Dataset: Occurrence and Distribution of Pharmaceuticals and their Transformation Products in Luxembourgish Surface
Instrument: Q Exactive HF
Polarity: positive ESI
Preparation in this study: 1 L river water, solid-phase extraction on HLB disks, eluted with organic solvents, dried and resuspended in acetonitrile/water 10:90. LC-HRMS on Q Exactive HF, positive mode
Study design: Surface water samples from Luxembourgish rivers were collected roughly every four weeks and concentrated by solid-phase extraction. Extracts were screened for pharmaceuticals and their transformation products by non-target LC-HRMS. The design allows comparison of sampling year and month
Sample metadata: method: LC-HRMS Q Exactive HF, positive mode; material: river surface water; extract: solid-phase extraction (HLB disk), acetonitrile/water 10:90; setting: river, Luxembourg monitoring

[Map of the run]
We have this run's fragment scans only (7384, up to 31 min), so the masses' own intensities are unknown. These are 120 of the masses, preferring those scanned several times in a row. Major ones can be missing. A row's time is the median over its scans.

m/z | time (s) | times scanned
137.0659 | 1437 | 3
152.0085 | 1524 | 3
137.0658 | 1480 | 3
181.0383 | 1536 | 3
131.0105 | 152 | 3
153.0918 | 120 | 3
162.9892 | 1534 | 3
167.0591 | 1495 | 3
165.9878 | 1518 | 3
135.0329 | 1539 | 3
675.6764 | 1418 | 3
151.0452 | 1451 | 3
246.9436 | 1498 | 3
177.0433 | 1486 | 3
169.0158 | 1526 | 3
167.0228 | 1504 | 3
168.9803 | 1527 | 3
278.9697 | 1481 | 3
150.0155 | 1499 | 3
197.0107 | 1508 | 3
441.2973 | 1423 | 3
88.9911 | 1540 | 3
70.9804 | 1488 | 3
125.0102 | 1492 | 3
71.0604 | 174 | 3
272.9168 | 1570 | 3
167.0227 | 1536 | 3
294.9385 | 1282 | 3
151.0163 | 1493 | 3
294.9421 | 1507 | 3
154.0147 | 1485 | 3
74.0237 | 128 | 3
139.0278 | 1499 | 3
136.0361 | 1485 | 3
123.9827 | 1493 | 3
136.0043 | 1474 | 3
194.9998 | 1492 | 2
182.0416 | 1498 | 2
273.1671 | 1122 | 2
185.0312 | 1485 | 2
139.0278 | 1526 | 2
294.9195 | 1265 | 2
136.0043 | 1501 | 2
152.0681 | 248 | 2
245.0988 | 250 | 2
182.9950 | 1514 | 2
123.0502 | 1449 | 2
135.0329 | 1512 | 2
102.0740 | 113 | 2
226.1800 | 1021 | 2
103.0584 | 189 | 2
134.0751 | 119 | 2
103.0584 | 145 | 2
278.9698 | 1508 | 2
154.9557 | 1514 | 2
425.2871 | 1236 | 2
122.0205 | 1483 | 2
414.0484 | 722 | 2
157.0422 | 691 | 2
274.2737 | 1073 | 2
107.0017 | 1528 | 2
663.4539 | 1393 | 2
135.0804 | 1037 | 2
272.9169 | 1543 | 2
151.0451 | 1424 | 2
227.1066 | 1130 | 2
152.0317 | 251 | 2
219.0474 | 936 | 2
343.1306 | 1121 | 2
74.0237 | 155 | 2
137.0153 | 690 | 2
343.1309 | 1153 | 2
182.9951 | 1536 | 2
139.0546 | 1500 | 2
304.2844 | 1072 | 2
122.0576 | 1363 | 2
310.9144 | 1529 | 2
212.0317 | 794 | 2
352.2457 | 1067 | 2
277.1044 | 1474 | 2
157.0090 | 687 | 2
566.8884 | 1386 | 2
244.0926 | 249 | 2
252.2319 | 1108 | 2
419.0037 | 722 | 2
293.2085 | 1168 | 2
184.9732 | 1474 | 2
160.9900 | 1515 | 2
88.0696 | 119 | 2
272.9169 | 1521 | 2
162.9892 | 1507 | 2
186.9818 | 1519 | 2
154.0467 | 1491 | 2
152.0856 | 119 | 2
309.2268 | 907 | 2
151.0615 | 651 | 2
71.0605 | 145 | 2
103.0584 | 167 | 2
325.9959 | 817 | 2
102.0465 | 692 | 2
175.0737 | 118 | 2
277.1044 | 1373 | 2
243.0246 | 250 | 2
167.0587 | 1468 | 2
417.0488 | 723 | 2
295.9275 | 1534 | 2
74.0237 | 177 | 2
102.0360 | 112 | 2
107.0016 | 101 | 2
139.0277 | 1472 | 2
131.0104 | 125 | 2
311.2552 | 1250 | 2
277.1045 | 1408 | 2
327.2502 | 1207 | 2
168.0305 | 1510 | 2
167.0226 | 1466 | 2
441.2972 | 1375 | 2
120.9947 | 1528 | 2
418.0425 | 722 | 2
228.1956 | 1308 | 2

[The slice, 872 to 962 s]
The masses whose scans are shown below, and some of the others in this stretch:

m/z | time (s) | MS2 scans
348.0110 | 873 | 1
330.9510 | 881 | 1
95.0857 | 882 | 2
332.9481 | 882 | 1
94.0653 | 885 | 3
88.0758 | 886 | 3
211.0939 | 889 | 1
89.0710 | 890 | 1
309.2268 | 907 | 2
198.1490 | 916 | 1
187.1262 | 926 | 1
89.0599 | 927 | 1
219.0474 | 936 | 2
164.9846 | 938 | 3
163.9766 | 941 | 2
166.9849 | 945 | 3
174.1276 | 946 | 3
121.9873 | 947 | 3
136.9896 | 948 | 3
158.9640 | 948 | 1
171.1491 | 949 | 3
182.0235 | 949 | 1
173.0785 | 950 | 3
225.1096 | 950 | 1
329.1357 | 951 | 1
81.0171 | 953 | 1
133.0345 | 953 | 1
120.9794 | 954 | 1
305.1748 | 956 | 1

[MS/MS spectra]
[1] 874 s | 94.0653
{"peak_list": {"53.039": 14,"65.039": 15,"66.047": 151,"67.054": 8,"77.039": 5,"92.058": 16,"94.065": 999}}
The ion is C6H8N+. (p = 1.00). Class: Benzene and substituted derivatives.
Assigned peaks: 94.065 precursor; 67.054 C5H7+ (loss of HCN); 65.039 C5H5+ (loss of CH3N); 53.039 C4H5+ (loss of C2H3N)

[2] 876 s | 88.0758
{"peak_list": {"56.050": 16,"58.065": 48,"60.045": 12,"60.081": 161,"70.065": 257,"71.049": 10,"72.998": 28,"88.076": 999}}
C4H10NO+; most likely C4H9NO as [M+H]+. No structure assigned. (p = 0.79).
Assigned peaks: 88.076 precursor; 70.065 C4H8N+ (loss of H2O); 60.081 C3H10N+ (loss of CO); 60.045 C2H6NO+ (loss of C2H4); 58.065 C3H8N+ (loss of CH2O); 56.050 C3H6N+ (loss of CH4O)
Candidates for C4H9NO [M+H]+, with the chance of each: 2-methylazetidin-2-ol, CC1(O)CCN1, p=4%; 3-aminobut-3-en-2-ol, C=C(N)C(C)O, p=4%; 1-imino-2-methylpropan-2-ol, CC(C)(O)C=N, p=3%; something else, p=89%

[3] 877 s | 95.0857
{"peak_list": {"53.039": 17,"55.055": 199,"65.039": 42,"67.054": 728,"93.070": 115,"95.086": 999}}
The ion is C7H11+. (p = 1.00).
Assigned peaks: 95.086 precursor; 67.054 C5H7+ (loss of C2H4); 65.039 C5H5+ (loss of C2H6); 55.055 C4H7+ (loss of C3H4)

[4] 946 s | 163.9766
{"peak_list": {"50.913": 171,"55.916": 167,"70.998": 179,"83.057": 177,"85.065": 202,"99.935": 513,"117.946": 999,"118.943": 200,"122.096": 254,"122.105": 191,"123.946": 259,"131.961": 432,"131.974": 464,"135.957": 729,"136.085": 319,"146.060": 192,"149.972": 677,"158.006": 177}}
Reads as inorganic or metal-containing ion. This scan alone may not settle the call. (p = 0.78)

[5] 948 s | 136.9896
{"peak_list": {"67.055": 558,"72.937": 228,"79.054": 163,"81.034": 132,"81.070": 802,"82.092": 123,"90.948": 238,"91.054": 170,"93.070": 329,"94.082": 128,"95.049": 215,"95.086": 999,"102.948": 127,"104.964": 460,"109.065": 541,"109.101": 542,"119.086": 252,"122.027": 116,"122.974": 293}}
Probably not a sample metabolite as such: iron adduct ion, FeC2H9O3+. This scan alone may not settle the call. (p = 0.95)

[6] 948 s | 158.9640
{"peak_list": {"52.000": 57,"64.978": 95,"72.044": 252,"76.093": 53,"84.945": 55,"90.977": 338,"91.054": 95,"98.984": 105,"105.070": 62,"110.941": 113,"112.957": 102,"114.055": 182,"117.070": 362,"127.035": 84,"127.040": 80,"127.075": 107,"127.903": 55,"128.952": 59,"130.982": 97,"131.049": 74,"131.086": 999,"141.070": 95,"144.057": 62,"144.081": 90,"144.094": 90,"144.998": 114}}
Not annotated.

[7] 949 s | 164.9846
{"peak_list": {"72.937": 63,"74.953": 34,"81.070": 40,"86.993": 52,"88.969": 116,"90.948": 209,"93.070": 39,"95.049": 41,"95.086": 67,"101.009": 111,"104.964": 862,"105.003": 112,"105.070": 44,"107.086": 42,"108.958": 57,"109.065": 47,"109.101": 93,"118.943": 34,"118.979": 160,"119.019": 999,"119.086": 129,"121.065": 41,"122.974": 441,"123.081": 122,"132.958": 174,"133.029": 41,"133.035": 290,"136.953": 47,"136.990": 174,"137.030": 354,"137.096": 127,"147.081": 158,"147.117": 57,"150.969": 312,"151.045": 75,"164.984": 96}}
Probably not a sample metabolite as such: iron adduct ion, FeC3H9O4+. This scan alone may not settle the call. (p = 0.95)

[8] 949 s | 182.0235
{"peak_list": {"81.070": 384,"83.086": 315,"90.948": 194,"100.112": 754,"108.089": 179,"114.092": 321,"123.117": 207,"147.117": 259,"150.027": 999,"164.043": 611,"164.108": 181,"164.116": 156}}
Not annotated.

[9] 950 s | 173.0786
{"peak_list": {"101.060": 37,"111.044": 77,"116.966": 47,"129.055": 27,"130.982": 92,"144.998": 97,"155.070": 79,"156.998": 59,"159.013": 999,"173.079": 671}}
Best ion formula, uncertain: C6H14NaO4+. This ion alone may not settle the call. Some main peaks are unassigned, so the spectrum may be mixed.

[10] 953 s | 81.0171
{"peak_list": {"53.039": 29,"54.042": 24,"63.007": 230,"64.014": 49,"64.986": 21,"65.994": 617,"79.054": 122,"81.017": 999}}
Precursor loses H2O to 63.007.

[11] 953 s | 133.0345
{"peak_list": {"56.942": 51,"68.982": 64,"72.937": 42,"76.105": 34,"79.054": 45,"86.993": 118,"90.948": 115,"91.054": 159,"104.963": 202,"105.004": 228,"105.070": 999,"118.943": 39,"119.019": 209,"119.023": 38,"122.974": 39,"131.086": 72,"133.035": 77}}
Probably not a sample metabolite as such: magnesium adduct ion, MgC3H9O4+. This scan alone may not settle the call. (p = 0.81)

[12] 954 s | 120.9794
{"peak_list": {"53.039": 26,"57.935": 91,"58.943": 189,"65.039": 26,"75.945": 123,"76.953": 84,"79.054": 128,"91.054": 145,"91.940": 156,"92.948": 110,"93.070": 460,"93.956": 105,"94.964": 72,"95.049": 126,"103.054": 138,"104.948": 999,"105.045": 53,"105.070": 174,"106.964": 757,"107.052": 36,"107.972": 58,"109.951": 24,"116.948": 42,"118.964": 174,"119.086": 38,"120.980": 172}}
Probably not a sample metabolite as such: nickel adduct ion, NiC2H7O2+. (p = 0.88)

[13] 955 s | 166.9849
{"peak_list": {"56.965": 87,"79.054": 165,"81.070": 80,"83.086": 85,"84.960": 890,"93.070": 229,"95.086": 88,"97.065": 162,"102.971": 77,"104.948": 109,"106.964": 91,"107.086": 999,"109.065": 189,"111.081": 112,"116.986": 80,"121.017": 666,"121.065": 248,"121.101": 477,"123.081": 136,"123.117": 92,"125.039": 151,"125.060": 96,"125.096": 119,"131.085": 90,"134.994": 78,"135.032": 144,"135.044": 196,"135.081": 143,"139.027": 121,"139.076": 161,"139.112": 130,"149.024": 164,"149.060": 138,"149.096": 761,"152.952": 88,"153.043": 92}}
Not annotated.

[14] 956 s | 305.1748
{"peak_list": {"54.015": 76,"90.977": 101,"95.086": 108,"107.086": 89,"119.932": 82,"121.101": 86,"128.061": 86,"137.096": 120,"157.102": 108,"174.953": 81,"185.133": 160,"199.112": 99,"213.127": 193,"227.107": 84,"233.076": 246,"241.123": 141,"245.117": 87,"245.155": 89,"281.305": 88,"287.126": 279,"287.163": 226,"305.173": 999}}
Best ion formula, uncertain: C18H25O4+. (p = 0.78).
Assigned peaks: 305.173 precursor; 287.163 C18H23O3+ (loss of H2O); 245.155 C16H21O2+ (loss of C2H4O2); 245.117 C15H17O3+ (loss of C3H8O); 241.123 C16H17O2+; 227.107 C15H15O2+; 213.127 C15H17O+ (loss of C3H8O3); 199.112 C14H15O+; 185.133 C14H17+; 157.102 C12H13+; 137.096 C9H13O+; 128.061 C10H8+•; 121.101 C9H13+; 107.086 C8H11+; 95.086 C7H11+

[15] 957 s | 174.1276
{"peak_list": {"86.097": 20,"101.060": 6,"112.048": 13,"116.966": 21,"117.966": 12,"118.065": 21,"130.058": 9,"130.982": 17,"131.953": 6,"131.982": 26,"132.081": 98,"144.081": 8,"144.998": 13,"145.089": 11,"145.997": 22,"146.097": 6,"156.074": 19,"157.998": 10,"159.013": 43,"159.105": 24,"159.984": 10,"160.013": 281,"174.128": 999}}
The ion is C12H16N+. This scan alone may not settle the call.

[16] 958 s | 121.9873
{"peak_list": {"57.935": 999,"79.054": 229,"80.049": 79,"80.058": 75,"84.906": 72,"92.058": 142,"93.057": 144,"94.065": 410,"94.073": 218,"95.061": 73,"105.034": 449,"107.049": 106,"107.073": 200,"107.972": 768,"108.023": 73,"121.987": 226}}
Not annotated.

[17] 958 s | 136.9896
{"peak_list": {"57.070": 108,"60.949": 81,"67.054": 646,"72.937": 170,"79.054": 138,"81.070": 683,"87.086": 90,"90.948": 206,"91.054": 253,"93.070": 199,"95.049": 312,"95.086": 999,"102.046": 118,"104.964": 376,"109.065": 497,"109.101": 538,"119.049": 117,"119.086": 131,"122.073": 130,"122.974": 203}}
Probably not a sample metabolite as such: iron adduct ion, FeC2H9O3+. This scan alone may not settle the call. (p = 0.95)

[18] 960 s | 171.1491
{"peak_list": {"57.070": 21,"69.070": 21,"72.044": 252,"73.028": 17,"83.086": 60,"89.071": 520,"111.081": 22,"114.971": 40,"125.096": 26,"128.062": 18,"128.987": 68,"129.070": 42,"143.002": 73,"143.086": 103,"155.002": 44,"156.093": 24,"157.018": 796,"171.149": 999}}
Best ion formula, uncertain: C9H19N2O+.

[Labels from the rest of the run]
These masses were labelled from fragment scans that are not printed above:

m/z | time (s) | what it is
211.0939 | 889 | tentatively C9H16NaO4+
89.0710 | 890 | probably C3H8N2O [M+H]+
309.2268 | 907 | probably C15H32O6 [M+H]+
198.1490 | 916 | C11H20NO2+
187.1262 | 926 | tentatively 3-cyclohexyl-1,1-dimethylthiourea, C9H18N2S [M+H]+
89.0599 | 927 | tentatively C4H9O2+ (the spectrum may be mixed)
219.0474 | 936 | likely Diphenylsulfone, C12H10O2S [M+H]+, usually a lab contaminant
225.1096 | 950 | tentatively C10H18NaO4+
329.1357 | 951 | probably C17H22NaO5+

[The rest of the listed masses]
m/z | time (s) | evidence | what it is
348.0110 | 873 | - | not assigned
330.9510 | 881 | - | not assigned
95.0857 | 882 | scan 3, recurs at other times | C7H11+ (perhaps background, or a peak's tail)
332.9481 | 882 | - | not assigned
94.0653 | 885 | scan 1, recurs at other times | C6H8N+ (perhaps background, or a peak's tail)
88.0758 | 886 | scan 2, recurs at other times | probably C4H9NO [M+H]+ (perhaps background, or a peak's tail)
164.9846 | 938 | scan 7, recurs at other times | probably an iron adduct ion (perhaps background, or a peak's tail)
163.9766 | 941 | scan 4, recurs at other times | probably an inorganic or metal-containing ion (perhaps background, or a peak's tail)
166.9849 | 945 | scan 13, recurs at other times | not assigned (perhaps background, or a peak's tail)
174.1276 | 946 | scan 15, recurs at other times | probably C12H16N+ (perhaps background, or a peak's tail)
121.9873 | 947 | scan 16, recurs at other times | not assigned (perhaps background, or a peak's tail)
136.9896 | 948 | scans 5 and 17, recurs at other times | probably an iron adduct ion (perhaps background, or a peak's tail)
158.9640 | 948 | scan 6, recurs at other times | not assigned (perhaps background, or a peak's tail)
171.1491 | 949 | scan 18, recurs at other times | tentatively C9H19N2O+ (perhaps background, or a peak's tail)
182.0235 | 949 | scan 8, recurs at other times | not assigned (perhaps background, or a peak's tail)
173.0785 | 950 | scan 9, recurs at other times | tentatively C6H14NaO4+ (the spectrum may be mixed) (perhaps background, or a peak's tail)
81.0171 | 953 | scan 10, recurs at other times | not assigned (perhaps background, or a peak's tail)
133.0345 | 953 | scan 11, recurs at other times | probably a magnesium adduct ion (perhaps background, or a peak's tail)
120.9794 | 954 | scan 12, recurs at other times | probably a nickel adduct ion (perhaps background, or a peak's tail)
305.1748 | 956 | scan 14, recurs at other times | tentatively C18H25O4+ (perhaps background, or a peak's tail)